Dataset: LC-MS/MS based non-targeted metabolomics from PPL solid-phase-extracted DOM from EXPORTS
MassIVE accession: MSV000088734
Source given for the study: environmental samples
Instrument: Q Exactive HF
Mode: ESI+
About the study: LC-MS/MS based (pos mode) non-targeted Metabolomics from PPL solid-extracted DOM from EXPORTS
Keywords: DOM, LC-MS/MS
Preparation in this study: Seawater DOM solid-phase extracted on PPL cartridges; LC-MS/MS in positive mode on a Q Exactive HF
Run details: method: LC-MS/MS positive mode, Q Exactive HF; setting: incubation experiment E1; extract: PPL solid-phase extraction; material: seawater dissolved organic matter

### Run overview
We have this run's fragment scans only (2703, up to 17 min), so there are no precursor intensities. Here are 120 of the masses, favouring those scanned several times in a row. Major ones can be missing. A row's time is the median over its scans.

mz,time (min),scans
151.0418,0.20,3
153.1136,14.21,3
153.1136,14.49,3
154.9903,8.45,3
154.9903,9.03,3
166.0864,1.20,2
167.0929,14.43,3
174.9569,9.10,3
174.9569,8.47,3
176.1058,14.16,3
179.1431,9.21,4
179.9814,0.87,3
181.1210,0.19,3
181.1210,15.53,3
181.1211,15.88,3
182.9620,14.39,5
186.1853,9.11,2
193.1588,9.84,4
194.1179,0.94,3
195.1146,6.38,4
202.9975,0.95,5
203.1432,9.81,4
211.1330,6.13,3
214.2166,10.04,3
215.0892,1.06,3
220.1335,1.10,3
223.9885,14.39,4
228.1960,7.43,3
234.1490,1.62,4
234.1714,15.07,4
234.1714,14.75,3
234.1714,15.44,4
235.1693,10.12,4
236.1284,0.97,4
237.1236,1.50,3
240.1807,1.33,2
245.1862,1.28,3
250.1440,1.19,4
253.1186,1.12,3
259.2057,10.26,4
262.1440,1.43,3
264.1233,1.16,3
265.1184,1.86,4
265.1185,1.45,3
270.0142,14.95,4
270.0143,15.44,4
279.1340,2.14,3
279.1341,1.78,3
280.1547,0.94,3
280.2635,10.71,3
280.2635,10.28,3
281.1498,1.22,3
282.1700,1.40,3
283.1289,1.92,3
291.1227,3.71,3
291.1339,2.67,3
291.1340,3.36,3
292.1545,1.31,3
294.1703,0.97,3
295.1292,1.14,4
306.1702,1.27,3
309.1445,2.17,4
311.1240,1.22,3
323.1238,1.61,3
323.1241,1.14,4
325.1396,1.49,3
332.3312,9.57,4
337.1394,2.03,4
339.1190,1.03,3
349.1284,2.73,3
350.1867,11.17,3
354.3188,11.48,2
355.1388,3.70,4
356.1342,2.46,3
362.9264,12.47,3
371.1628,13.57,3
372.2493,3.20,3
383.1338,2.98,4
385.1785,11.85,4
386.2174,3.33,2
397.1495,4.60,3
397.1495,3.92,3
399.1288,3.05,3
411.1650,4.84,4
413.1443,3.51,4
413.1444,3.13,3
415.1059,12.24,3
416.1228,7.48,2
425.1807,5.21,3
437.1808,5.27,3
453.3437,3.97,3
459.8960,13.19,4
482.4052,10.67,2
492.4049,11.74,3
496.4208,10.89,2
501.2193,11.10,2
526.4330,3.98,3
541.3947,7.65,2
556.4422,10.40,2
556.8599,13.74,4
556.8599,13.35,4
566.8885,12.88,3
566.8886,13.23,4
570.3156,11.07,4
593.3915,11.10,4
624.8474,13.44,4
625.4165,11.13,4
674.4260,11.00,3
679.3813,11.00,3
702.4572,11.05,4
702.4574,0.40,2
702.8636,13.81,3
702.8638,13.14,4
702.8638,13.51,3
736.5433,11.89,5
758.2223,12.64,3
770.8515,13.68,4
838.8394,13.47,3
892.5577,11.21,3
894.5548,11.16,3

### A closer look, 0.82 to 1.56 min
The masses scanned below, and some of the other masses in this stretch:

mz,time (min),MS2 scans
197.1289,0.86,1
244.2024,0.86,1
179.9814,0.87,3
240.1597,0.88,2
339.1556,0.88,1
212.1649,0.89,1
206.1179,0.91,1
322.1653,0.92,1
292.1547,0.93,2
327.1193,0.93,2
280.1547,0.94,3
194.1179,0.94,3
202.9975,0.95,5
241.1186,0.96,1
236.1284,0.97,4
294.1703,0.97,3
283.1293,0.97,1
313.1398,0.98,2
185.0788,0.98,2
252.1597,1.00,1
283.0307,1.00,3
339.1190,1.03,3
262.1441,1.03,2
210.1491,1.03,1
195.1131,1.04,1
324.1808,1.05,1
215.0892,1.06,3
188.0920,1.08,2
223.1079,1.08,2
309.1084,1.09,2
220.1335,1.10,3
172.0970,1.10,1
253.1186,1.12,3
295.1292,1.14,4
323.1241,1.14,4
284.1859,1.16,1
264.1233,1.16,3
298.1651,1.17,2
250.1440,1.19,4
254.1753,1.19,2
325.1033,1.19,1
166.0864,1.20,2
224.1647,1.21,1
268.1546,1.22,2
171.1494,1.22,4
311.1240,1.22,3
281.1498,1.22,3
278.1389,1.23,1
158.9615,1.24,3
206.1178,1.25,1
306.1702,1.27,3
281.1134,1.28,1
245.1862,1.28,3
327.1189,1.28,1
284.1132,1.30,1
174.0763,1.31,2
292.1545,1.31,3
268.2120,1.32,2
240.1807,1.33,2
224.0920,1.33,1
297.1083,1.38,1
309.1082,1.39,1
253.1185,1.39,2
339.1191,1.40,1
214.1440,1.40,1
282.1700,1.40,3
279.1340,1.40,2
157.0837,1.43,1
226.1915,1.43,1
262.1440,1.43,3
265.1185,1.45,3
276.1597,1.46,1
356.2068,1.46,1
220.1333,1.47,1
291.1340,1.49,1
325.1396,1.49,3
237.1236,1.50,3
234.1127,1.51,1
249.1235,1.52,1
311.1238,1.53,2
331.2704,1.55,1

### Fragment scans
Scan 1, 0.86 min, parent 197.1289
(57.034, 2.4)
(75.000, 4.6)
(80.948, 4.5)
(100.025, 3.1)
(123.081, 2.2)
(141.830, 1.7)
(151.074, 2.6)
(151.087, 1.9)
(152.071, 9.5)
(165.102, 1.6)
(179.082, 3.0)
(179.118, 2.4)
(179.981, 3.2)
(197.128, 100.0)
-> Composition C10H17N2O2+; not identified further. A better scan would help confirm this.

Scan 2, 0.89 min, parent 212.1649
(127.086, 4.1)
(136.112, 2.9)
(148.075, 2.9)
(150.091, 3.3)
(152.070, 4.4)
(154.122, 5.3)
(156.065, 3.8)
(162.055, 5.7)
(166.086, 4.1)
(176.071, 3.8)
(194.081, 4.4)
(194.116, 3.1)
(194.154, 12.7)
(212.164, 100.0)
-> Composition C12H22NO2+; not identified further. Possibly formed in the source.

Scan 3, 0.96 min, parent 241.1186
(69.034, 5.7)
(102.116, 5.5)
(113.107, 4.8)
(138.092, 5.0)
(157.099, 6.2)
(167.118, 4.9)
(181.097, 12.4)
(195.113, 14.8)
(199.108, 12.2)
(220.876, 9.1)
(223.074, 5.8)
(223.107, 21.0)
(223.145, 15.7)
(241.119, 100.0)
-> Tentative composition C11H17N2O4+.
Annotated peaks: m/z 241.119 C11H17N2O4+ precursor; m/z 199.108 C9H15N2O3+; m/z 195.113 C10H15N2O2+; m/z 181.097 C9H13N2O2+; m/z 167.118 C9H15N2O+; m/z 138.092 C8H12NO+; m/z 113.107 C6H13N2+; m/z 69.034 C4H5O+
Chance of each structure for C11H16N2O4 [M+H]+: 3-(2,4-dioxo-1,3-diazaspiro[4.5]decan-3-yl)propanoic acid, O=C(O)CCN1C(=O)NC2(CCCCC2)C1=O 0.26; none of these 0.74

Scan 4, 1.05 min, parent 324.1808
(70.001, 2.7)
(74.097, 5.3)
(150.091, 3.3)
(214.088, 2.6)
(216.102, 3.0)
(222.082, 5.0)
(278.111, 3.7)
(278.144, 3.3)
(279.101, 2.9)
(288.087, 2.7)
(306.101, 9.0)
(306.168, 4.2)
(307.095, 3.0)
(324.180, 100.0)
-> Tentative composition C17H26NO5+. This ion alone may not settle the call.

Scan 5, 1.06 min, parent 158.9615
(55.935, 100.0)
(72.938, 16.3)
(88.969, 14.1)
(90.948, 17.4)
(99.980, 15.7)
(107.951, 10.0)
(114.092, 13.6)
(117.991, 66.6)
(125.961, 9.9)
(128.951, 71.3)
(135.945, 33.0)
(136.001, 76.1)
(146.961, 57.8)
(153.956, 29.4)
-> Reads as salt cluster ion.

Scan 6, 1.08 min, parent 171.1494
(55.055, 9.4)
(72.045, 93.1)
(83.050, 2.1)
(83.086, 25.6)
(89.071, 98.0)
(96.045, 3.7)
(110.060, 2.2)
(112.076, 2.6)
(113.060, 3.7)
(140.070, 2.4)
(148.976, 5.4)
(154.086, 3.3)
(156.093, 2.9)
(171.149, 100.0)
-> Likely formula C9H18N2O ([M+H]+, ion C9H19N2O+).
Annotated peaks: m/z 171.149 C9H19N2O+ precursor; m/z 89.071 C3H9N2O+; m/z 83.086 C6H11+; m/z 72.045 C3H6NO+; m/z 55.055 C4H7+
Chance of each structure for C9H18N2O [M+H]+: 3-Cyclohexyl-1,1-dimethylurea, CN(C)C(=O)NC1CCCCC1 0.14; none of these 0.86

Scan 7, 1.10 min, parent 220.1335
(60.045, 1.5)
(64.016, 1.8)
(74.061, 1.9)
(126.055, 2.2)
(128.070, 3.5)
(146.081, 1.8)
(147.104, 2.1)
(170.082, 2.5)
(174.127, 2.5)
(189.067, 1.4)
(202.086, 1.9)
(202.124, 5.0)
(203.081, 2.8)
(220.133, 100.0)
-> [M+H]+ of C13H17NO2, probably alminoprofen, C=C(C)CNc1ccc(C(C)C(=O)O)cc1. A better scan would help confirm this.
Annotated peaks: m/z 220.133 C13H18NO2+ precursor; m/z 202.124 C13H16NO+; m/z 147.104 C10H13N+•; m/z 128.070 C6H10NO2+; m/z 126.055 C6H8NO2+; m/z 74.061 C3H8NO+; m/z 60.045 C2H6NO+
Chance of each structure for C13H17NO2 [M+H]+: alminoprofen, C=C(C)CNc1ccc(C(C)C(=O)O)cc1 0.73; Dihydrosecurinine, O=C1CC2=CCC3CC2(O1)C1CCCCN31 0.11; none of these 0.16

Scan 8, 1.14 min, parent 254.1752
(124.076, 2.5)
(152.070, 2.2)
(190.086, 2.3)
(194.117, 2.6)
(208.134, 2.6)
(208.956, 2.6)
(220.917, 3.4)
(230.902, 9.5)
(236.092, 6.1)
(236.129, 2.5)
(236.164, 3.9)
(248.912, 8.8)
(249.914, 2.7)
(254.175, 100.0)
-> Composition C14H24NO3+; not identified further. This ion alone may not settle the call.

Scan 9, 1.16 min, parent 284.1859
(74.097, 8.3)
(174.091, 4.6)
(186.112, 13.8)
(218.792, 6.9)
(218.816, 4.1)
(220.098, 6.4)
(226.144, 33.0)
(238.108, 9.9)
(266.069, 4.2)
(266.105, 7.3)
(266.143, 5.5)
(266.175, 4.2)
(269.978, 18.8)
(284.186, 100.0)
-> Tentative composition C15H26NO4+.

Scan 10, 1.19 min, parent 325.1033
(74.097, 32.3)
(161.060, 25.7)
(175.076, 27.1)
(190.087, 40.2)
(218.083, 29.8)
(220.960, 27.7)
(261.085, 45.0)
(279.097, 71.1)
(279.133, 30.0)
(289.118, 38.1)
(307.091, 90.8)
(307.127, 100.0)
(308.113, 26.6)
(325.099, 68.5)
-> Tentative composition C14H17N2O7+. A better scan would help confirm this.

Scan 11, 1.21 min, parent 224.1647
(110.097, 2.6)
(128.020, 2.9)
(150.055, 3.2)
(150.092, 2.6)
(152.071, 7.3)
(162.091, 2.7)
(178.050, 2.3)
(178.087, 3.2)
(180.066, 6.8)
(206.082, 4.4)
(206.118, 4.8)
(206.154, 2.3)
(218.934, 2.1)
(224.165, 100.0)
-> Tentative composition C13H22NO2+. A better scan would help confirm this.

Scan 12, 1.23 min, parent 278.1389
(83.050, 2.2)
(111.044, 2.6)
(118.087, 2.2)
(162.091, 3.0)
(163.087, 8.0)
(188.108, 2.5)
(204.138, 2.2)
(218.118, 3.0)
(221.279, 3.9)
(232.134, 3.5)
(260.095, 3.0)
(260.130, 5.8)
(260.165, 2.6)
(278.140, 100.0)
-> Likely formula C15H19NO4 ([M+H]+, ion C15H20NO4+).
Annotated peaks: m/z 278.140 C15H20NO4+ precursor; m/z 260.130 C15H18NO3+; m/z 232.134 C14H18NO2+; m/z 218.118 C13H16NO2+; m/z 204.138 C13H18NO+; m/z 188.108 C12H14NO+; m/z 162.091 C10H12NO+; m/z 118.087 C5H12NO2+; m/z 111.044 C6H7O2+; m/z 83.050 C5H7O+

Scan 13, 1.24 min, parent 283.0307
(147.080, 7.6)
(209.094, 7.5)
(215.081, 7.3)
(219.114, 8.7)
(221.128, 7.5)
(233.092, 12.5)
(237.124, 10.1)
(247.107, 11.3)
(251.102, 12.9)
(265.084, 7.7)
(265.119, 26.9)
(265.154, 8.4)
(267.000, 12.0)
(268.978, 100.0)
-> No confident match or formula.

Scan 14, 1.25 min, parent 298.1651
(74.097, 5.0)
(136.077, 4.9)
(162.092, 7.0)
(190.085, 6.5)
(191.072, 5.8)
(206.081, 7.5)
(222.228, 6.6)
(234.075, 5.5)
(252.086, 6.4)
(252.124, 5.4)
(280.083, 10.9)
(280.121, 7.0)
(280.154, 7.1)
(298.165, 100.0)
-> Tentative composition C15H24NO5+.

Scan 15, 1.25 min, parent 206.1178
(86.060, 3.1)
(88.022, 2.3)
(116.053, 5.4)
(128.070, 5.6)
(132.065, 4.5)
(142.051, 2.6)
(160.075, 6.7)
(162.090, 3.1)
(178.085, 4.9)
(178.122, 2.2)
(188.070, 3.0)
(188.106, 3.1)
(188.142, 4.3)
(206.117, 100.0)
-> Composition C12H16NO2+; not identified further. A better scan would help confirm this.

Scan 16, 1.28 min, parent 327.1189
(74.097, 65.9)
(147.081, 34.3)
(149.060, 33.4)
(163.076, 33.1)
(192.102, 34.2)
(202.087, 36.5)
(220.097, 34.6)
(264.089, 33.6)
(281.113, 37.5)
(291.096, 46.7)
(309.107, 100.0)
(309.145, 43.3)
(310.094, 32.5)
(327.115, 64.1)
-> Likely formula C14H18N2O7 ([M+H]+, ion C14H19N2O7+). A better scan would help confirm this.
Annotated peaks: m/z 310.094 C14H16NO7+; m/z 281.113 C13H17N2O5+; m/z 220.097 C12H14NO3+; m/z 202.087 C12H12NO2+; m/z 192.102 C11H14NO2+; m/z 163.076 C10H11O2+; m/z 149.060 C9H9O2+; m/z 147.081 C10H11O+; m/z 74.097 C4H12N+
Chance of each structure for C14H18N2O7 [M+H]+: Humilixanthin, O=C(O)C1=CC(=CC=NC(CCCO)C(=O)O)CC(C(=O)O)N1 0.21; none of these 0.79

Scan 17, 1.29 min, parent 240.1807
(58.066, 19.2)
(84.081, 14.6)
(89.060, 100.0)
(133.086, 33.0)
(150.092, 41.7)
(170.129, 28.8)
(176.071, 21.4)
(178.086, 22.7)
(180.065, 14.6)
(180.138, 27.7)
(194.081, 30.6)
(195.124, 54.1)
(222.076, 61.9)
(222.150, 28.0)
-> Tentative composition C10H26NO5+.

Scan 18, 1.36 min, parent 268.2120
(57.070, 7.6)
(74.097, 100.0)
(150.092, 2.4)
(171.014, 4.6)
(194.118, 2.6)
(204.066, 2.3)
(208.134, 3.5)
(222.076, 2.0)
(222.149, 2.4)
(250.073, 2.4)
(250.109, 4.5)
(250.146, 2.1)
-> Low-mass fragments fit 74.097 C4H12N+, 57.070 C4H9+.

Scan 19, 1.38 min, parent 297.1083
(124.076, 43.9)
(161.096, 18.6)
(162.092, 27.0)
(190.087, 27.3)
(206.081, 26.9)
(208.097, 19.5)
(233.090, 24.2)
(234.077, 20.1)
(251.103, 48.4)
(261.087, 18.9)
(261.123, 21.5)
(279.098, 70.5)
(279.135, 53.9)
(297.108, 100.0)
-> Likely formula C13H16N2O6 ([M+H]+, ion C13H17N2O6+).
Annotated peaks: m/z 297.108 C13H17N2O6+ precursor; m/z 279.098 C13H15N2O5+; m/z 251.103 C12H15N2O4+; m/z 234.077 C12H12NO4+; m/z 208.097 C11H14NO3+; m/z 206.081 C11H12NO3+; m/z 190.087 C11H12NO2+; m/z 162.092 C10H12NO+; m/z 161.096 C11H13O+; m/z 124.076 C7H10NO+
Chance of each structure for C13H16N2O6 [M+H]+: O=C(O)CCCN=CC=C1C=C(C(=O)O)NC(C(=O)O)C1 0.13; O=C(O)CCC(N=CC=C1C=C(C(=O)O)NCC1)C(=O)O 0.04; Cc1ncc(CO)c(C=NC(CCC(=O)O)C(=O)O)c1O 0.04; none of these 0.79

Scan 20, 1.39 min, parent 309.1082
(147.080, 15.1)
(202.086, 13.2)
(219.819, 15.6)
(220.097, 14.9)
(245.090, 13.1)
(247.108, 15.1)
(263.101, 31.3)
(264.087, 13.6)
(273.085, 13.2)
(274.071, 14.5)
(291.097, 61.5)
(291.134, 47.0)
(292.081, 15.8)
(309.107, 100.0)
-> Precursor loses H2O to 291.097, H2O + NH3 to 274.071, CH3NO to 264.087.

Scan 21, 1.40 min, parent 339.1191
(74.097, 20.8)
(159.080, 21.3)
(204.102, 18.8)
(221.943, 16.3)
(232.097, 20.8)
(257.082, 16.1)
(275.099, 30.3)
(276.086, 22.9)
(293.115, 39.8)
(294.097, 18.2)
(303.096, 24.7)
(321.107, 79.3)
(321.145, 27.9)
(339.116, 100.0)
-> Precursor loses CH3NO to 294.097, CH2O2 to 293.115. Low-mass fragments fit 74.097 C4H12N+.

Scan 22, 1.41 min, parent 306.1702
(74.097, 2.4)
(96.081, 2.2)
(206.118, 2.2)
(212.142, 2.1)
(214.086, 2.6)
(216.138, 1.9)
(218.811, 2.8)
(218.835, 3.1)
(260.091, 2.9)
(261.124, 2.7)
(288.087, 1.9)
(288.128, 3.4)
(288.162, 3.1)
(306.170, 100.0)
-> Tentative composition C17H24NO4+.

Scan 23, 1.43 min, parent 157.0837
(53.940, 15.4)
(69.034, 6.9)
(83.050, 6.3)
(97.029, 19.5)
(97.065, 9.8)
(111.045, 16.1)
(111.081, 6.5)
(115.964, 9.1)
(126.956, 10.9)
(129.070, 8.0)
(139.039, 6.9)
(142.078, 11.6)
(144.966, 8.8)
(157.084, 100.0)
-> Low-mass fragments fit 111.045 C6H7O2+, 97.029 C5H5O2+.

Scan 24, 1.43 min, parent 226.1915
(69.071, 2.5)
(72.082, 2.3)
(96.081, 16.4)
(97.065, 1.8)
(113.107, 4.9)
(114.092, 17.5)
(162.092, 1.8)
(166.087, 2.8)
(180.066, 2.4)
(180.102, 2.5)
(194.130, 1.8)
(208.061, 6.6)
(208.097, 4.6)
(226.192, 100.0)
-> Likely formula C12H23N3O ([M+H]+, ion C12H24N3O+). A better scan would help confirm this.
Annotated peaks: m/z 226.192 C12H24N3O+ precursor; m/z 114.092 C6H12NO+; m/z 113.107 C6H13N2+; m/z 97.065 C6H9O+; m/z 96.081 C6H10N+; m/z 72.082 C4H10N+; m/z 69.071 C5H9+

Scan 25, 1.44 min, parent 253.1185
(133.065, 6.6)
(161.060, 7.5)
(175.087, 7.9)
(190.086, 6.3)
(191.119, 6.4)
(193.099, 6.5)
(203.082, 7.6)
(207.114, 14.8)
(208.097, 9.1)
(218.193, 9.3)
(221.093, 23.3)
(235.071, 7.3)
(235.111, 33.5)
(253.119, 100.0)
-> Likely formula C12H16N2O4 ([M+H]+, ion C12H17N2O4+).
Annotated peaks: m/z 253.119 C12H17N2O4+ precursor; m/z 221.093 C11H13N2O3+; m/z 208.097 C11H14NO3+; m/z 207.114 C11H15N2O2+; m/z 203.082 C11H11N2O2+; m/z 191.119 C11H15N2O+; m/z 190.086 C11H12NO2+; m/z 175.087 C10H11N2O+; m/z 161.060 C10H9O2+; m/z 133.065 C9H9O+

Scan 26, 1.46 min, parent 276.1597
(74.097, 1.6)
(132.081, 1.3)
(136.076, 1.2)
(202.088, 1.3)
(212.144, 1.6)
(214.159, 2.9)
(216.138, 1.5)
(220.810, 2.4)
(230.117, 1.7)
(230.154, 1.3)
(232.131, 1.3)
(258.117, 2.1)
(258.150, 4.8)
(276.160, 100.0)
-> Tentatively Annotine, CC12CC34C5CCCN3CC=CC4(O)C1CC5OC2=O (C16H21NO3, [M+H]+).
Annotated peaks: m/z 276.160 C16H22NO3+ precursor; m/z 258.150 C16H20NO2+; m/z 230.154 C15H20NO+; m/z 230.117 C14H16NO2+; m/z 216.138 C14H18NO+; m/z 212.144 C15H18N+; m/z 202.088 C12H12NO2+; m/z 136.076 C8H10NO+; m/z 132.081 C9H10N+; m/z 74.097 C4H12N+
Chance of each structure for C16H21NO3 [M+H]+: Annotine, CC12CC34C5CCCN3CC=CC4(O)C1CC5OC2=O 0.58; O=C1CC2=C(CCCN3CCC4=CCC(O)CC423)CO1 0.05; CCCC12C3CCCN1C=CC(=O)C2C1CC3OC1=O 0.04; none of these 0.33

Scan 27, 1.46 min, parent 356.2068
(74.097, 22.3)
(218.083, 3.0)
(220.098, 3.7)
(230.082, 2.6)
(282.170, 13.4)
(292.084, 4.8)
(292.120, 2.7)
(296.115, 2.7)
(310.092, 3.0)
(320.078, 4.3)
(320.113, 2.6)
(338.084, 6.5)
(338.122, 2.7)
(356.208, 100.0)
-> Probably not a sample metabolite as such: calcium adduct ion, CaC12H34N3O6+.

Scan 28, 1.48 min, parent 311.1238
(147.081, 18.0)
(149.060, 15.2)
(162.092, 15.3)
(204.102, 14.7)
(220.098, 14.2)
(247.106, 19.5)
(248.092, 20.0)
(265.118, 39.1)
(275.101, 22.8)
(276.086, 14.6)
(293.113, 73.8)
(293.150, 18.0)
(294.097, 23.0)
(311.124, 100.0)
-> Likely formula C14H18N2O6 ([M+H]+, ion C14H19N2O6+).
Annotated peaks: m/z 311.124 C14H19N2O6+ precursor; m/z 265.118 C13H17N2O4+; m/z 248.092 C13H14NO4+; m/z 220.098 C12H14NO3+; m/z 204.102 C12H14NO2+; m/z 162.092 C10H12NO+; m/z 149.060 C9H9O2+; m/z 147.081 C10H11O+

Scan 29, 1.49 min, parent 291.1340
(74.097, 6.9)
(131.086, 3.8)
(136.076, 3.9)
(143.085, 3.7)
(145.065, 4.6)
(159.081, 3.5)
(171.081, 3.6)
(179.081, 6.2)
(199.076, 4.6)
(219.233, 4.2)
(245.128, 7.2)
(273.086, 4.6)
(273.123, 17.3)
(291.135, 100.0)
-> Composition C15H19N2O4+; not identified further.
Annotated peaks: m/z 291.135 C15H19N2O4+ precursor; m/z 199.076 C13H11O2+; m/z 179.081 C9H11N2O2+; m/z 171.081 C12H11O+; m/z 159.081 C11H11O+; m/z 145.065 C10H9O+; m/z 143.085 C11H11+; m/z 136.076 C8H10NO+; m/z 131.086 C10H11+; m/z 74.097 C4H12N+

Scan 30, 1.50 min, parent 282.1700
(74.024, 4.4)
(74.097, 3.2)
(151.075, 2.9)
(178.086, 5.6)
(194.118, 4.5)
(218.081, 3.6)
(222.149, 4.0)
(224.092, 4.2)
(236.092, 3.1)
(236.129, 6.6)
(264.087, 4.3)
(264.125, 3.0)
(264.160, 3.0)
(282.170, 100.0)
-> Likely formula C15H23NO4 ([M+H]+, ion C15H24NO4+).
Annotated peaks: m/z 282.170 C15H24NO4+ precursor; m/z 264.160 C15H22NO3+; m/z 236.129 C13H18NO3+; m/z 224.092 C11H14NO4+; m/z 222.149 C13H20NO2+; m/z 194.118 C11H16NO2+; m/z 178.086 C10H12NO2+; m/z 151.075 C9H11O2+; m/z 74.097 C4H12N+; m/z 74.024 C2H4NO2+

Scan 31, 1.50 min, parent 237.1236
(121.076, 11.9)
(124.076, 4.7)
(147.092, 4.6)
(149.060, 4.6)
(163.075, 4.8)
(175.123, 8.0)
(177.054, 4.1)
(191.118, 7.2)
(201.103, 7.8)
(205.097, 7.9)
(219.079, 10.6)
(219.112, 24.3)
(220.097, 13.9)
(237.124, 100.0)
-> Composition C12H17N2O3+; not identified further.
Annotated peaks: m/z 237.124 C12H17N2O3+ precursor; m/z 220.097 C12H14NO3+; m/z 205.097 C11H13N2O2+; m/z 201.103 C12H13N2O+; m/z 191.118 C11H15N2O+; m/z 175.123 C11H15N2+; m/z 163.075 C10H11O2+; m/z 149.060 C9H9O2+; m/z 147.092 C9H11N2+; m/z 124.076 C7H10NO+; m/z 121.076 C7H9N2+

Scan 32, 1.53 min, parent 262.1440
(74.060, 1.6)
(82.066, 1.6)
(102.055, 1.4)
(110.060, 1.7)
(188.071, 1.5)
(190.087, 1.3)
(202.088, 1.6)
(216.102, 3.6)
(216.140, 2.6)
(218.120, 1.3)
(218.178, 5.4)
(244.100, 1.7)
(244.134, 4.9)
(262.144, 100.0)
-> Composition C15H20NO3+; not identified further.
Annotated peaks: m/z 262.144 C15H20NO3+ precursor; m/z 244.134 C15H18NO2+; m/z 216.102 C13H14NO2+; m/z 202.088 C12H12NO2+; m/z 190.087 C11H12NO2+; m/z 188.071 C11H10NO2+; m/z 110.060 C6H8NO+; m/z 102.055 C4H8NO2+; m/z 82.066 C5H8N+; m/z 74.060 C3H8NO+

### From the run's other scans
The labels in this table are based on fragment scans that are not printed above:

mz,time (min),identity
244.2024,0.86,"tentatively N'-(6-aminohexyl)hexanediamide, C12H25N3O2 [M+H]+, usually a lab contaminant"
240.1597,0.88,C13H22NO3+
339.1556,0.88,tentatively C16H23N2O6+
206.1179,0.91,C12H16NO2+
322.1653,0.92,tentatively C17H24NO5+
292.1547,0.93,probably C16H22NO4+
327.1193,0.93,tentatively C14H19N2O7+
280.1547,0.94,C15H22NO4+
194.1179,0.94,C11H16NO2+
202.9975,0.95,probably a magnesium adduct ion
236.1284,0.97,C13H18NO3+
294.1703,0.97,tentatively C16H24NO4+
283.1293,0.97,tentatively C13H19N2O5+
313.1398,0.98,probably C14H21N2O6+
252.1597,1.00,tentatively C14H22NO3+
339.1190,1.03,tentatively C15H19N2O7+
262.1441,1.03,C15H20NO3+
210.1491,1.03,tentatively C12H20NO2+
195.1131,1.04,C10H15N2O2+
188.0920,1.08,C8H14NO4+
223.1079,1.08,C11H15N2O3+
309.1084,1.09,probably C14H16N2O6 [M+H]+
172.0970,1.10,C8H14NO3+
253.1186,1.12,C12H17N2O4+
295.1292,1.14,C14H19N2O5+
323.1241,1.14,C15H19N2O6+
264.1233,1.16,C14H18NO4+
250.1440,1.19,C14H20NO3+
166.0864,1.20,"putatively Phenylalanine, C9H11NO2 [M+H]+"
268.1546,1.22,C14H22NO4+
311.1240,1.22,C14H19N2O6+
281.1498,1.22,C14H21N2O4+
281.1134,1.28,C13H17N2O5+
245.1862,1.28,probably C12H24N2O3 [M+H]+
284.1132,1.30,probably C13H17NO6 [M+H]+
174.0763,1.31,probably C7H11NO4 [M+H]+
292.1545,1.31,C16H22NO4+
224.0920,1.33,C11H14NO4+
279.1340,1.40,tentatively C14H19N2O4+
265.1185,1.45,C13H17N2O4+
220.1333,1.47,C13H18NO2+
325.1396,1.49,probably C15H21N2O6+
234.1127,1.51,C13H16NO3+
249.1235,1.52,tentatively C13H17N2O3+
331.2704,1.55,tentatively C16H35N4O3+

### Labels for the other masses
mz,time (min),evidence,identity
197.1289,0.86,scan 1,probably C10H17N2O2+
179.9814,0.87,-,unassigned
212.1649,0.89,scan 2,probably C12H22NO2+
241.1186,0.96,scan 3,tentatively C11H17N2O4+
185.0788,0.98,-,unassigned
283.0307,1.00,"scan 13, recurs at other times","unassigned (perhaps background, or a peak's tail)"
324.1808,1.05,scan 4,tentatively C17H26NO5+
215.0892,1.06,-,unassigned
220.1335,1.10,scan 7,"likely alminoprofen, C13H17NO2 [M+H]+"
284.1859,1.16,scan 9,tentatively C15H26NO4+
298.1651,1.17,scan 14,tentatively C15H24NO5+
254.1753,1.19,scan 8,probably C14H24NO3+
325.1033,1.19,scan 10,tentatively C14H17N2O7+
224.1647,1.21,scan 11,tentatively C13H22NO2+
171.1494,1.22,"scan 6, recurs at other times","probably C9H18N2O [M+H]+ (perhaps background, or a peak's tail)"
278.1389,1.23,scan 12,probably C15H19NO4 [M+H]+
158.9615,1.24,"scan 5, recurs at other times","probably a salt cluster ion (perhaps background, or a peak's tail)"
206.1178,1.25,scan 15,probably C12H16NO2+
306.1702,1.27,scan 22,tentatively C17H24NO4+
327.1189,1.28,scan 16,probably C14H18N2O7 [M+H]+
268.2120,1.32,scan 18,unassigned
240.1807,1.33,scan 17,"tentatively C10H26NO5+, in a PEG-type series, so probably a contaminant"
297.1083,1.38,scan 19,probably C13H16N2O6 [M+H]+
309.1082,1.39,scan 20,unassigned
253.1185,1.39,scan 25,probably C12H16N2O4 [M+H]+
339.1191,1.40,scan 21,unassigned
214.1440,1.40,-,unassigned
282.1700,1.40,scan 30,probably C15H23NO4 [M+H]+
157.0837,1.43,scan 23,unassigned
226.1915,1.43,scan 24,probably C12H23N3O [M+H]+
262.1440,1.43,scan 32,C15H20NO3+
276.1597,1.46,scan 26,"tentatively Annotine, C16H21NO3 [M+H]+"
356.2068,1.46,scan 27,probably a calcium adduct ion
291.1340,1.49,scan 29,C15H19N2O4+
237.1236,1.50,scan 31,C12H17N2O3+
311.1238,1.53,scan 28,probably C14H18N2O6 [M+H]+